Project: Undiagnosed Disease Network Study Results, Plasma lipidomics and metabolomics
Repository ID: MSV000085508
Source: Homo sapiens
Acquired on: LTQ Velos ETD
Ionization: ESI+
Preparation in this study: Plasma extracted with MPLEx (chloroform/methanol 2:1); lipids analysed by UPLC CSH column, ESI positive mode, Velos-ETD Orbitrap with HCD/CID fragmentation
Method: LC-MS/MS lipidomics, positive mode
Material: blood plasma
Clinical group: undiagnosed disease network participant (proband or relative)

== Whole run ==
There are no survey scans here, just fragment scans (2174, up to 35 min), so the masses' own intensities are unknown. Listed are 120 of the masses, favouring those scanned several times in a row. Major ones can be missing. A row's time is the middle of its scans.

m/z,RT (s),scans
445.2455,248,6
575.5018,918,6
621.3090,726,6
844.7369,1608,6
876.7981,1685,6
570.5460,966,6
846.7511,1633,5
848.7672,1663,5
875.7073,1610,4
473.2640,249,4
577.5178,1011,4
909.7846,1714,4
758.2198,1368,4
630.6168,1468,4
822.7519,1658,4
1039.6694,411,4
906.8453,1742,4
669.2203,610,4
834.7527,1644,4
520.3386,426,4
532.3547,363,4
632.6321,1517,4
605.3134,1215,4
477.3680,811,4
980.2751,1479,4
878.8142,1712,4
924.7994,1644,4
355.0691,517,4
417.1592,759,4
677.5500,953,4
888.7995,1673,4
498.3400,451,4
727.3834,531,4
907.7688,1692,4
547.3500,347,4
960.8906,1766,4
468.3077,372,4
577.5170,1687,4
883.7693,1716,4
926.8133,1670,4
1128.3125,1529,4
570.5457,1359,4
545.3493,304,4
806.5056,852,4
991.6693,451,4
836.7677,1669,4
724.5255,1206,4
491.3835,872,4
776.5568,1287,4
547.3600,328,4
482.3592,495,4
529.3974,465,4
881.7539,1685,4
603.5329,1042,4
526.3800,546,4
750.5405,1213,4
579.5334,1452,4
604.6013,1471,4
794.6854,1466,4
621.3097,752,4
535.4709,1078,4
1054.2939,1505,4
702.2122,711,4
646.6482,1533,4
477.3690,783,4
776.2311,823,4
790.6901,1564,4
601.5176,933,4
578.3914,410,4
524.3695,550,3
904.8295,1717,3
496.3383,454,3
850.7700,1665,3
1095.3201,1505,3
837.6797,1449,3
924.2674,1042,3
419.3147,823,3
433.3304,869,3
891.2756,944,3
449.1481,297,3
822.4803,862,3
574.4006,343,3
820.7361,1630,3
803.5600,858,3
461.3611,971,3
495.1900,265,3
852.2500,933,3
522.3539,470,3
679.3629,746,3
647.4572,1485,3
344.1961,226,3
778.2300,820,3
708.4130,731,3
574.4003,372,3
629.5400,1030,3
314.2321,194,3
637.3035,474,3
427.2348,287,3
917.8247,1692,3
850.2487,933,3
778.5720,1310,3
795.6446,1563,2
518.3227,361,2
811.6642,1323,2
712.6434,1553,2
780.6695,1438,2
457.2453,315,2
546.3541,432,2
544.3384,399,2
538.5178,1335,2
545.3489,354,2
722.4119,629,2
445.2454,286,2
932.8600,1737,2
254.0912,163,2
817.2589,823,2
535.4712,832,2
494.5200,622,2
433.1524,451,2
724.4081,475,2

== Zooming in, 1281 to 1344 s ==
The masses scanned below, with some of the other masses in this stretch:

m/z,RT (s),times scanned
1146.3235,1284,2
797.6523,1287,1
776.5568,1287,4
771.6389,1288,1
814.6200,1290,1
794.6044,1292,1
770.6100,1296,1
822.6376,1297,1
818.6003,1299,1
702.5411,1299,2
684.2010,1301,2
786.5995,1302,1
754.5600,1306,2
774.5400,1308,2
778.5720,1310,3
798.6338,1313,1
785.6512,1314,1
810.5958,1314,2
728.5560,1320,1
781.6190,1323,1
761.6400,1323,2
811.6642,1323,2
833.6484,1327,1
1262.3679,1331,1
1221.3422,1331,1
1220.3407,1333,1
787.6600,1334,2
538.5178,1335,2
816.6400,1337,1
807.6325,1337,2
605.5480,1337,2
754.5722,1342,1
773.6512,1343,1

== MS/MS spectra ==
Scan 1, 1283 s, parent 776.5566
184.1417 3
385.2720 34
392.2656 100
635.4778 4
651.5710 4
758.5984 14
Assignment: Best ion formula, uncertain: C45H79NO7P+. A better scan would help confirm this.

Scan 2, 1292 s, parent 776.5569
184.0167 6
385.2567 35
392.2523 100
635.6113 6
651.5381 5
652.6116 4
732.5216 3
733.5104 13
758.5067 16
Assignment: Best ion formula, uncertain: C45H79NO7P+. A better scan would help confirm this.

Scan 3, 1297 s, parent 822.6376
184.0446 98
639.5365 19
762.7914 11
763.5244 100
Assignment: Best ion formula, uncertain: C48H89NO7P+. A better scan would help confirm this.

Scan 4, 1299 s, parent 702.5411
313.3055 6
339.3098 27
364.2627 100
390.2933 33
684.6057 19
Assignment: The ion is C39H77NO7P+. A better scan would help confirm this.
Peak assignments:
  364.2627 C25H34NO+

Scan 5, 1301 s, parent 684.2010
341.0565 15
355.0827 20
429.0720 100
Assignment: Likely siloxane background ion. A better scan would help confirm this.

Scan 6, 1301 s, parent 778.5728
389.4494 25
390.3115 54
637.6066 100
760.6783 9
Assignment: The ion is C45H81NO7P+. A better scan would help confirm this.

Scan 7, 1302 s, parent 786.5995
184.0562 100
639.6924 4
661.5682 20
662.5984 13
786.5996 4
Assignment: Best ion formula, uncertain: C44H85NO8P+. A better scan would help confirm this.

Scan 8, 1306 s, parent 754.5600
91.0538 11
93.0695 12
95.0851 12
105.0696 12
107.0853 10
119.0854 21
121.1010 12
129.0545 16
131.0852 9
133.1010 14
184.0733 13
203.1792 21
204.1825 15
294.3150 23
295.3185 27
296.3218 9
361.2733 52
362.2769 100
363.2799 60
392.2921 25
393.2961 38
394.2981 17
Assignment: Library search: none. No formula scored well. Small ions: 133.1010 C10H13+, 131.0852 C10H11+, 129.0545 C6H9O3+, 121.1010 C9H13+, 119.0854 C9H11+, 107.0853 C8H11+, 105.0696 C8H9+, 95.0851 C7H11+, 93.0695 C7H9+, 91.0538 C7H7+.

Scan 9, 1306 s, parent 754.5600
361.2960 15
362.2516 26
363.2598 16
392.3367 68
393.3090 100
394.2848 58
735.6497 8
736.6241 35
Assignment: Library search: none. Candidate ion formulas, none certain: C46H76NO7+, score 0.65. The first would be C46H75NO7 as [M+H]+. Assuming C46H76NO7+: fragment formulas: 392.3367 C21H46NO5+, 362.2516 C18H36NO6+.

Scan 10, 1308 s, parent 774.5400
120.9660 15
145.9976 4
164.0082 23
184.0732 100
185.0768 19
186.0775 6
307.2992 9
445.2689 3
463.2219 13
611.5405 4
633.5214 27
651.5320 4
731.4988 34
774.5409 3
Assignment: Best ion formula, uncertain: C43H78NNaO7P+. Class: Glycerophospholipids. A better scan would help confirm this.
Peak assignments:
  164.0082 C2H8NNaO4P+
  307.2992 C21H39O+
  463.2219 C23H37NaO6P+
  611.5405 C41H71O3+ (C2H7NNaO4P lost)
  731.4988 C41H73NaO7P+ (C2H5N lost)
  774.5409 C43H78NNaO7P+ precursor

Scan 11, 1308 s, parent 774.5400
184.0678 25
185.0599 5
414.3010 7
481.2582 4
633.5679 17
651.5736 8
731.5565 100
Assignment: Best ion formula, uncertain: C43H78NNaO7P+. A better scan would help confirm this. Much of the strong signal is not assigned to this ion.

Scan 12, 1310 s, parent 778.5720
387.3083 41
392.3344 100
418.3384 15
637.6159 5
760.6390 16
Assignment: The ion is C45H81NO7P+. A better scan would help confirm this.

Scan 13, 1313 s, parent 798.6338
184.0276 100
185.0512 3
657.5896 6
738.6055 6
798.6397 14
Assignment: Best ion formula, uncertain: C46H89NO7P+. A better scan would help confirm this.
Peak assignments:
  184.0276 C8H9O3P+•
  798.6397 C46H89NO7P+ precursor

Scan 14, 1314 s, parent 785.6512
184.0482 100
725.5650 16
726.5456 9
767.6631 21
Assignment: Best ion formula, uncertain: C45H90N2O6P+.

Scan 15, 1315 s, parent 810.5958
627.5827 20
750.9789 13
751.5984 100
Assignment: Tentatively the lipid PC 36:1 (C44H86NO8P, [M+Na]+). A better scan would help confirm this.
Peak assignments:
  627.5827 C39H80O3P+ (C5H6NNaO5 lost)
  751.5984 C43H85NaO6P+ (CHNO2 lost)

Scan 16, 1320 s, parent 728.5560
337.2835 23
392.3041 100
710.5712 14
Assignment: Best ion formula, uncertain: C41H79NO7P+. A better scan would help confirm this.

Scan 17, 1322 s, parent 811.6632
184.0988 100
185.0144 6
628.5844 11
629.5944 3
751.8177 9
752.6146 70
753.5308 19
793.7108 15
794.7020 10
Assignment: Tentatively the lipid SM 42:3;O2 (C47H91N2O6P, [M+H]+). A better scan would help confirm this.
Peak assignments:
  184.0988 C12H12N2+•
  752.6146 C44H85N2O5P+•

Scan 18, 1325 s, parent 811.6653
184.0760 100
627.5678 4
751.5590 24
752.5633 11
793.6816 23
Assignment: Likely the lipid SM 42:3;O2 (C47H91N2O6P, [M+H]+).
Peak assignments:
  184.0760 C12H10NO+

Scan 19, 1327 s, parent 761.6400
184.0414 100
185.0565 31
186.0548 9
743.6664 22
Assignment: Best ion formula, uncertain: C43H88N2O6P+. What was isolated is the M+2 isotope of that ion.

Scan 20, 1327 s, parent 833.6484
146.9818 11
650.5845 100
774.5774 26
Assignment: Comes out with scan 18, and the two masses fit one molecule, C47H91N2O6P, as [M+H]+ there and [M+Na]+ here. That would make the ion C47H91N2NaO6P+.
Peak assignments:
  146.9818 C2H5NaO4P+
  774.5774 C44H82NNaO6P+ (C3H9N lost)

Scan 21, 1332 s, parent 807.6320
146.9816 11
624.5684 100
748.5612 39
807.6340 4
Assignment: Tentatively the lipid SM 40:2;O2 (C45H89N2O6P, [M+Na]+).
Peak assignments:
  146.9816 C2H5NaO4P+
  748.5612 C42H80NNaO6P+ (C3H9N lost)
  807.6340 C45H89N2NaO6P+ precursor

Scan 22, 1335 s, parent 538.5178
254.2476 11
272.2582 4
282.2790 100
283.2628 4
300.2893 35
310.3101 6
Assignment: Likely formula C34H67NO3 ([M+H]+, ion C34H68NO3+). Class: Fatty Acyls.
Peak assignments:
  254.2476 C16H32NO+
  272.2582 C16H34NO2+
  282.2790 C18H36NO+
  300.2893 C18H38NO2+
  310.3101 C20H40NO+
Possible structures for C34H67NO3 [M+H]+ (probability):
  2-(hexadecanoylamino)ethyl hexadecanoate, CCCCCCCCCCCCCCCC(=O)NCCOC(=O)CCCCCCCCCCCCCCC, p=0.25
  N-hexadecanoyl-N-(2-hydroxyethyl)hexadecanamide, CCCCCCCCCCCCCCCC(=O)N(CCO)C(=O)CCCCCCCCCCCCCCC, p=0.06
  not listed, p=0.69

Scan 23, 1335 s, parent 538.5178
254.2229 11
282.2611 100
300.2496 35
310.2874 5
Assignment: The ion is C34H68NO3+. A better scan would help confirm this. Much of the strong signal is not assigned to this ion.

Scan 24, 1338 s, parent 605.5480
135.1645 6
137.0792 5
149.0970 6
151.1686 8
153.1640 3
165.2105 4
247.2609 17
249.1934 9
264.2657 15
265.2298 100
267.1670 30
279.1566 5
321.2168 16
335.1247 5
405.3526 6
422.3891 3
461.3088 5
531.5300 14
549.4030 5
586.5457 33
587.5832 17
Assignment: The ion is C39H73O4+. A better scan would help confirm this.

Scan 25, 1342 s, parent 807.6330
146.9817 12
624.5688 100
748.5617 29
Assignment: Tentatively the lipid SM 40:2;O2 (C45H89N2O6P, [M+Na]+).
Peak assignments:
  146.9817 C2H5NaO4P+
  748.5617 C42H80NNaO6P+ (C3H9N lost)

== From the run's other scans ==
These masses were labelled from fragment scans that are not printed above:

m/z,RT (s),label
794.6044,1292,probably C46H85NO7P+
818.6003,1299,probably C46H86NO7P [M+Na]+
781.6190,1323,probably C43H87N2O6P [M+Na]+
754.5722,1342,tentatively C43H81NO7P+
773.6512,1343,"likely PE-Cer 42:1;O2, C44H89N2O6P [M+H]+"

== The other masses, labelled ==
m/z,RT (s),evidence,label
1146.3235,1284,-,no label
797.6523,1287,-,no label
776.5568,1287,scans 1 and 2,tentatively C45H79NO7P+
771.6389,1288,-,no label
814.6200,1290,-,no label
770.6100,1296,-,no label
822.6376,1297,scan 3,tentatively C48H89NO7P+
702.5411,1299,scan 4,probably C39H77NO7P+
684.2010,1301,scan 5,probably a siloxane background ion
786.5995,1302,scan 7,tentatively C44H85NO8P+
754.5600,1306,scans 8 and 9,no label
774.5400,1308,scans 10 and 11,tentatively C43H78NNaO7P+
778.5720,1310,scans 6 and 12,probably C45H81NO7P+
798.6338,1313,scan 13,tentatively C46H89NO7P+
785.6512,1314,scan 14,tentatively C45H90N2O6P+
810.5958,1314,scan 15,"tentatively PC 36:1, C44H86NO8P [M+Na]+"
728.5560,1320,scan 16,tentatively C41H79NO7P+
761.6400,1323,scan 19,perhaps an isotope peak of C43H88N2O6P+
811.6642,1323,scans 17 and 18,"likely SM 42:3;O2, C47H91N2O6P [M+H]+"
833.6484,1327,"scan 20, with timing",probably [M+Na]+ of the molecule that gives 811.6642 (likely SM 42:3;O2)
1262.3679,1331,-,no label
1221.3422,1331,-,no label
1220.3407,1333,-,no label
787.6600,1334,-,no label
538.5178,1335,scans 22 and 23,probably C34H67NO3 [M+H]+
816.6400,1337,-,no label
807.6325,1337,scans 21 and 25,"tentatively SM 40:2;O2, C45H89N2O6P [M+Na]+"
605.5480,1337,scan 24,probably C39H73O4+

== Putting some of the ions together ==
- At 1323 s, 2 masses probably come from one molecule, likely SM 42:3;O2 (C47H91N2O6P): 811.6642 [M+H]+ and 833.6484 [M+Na]+.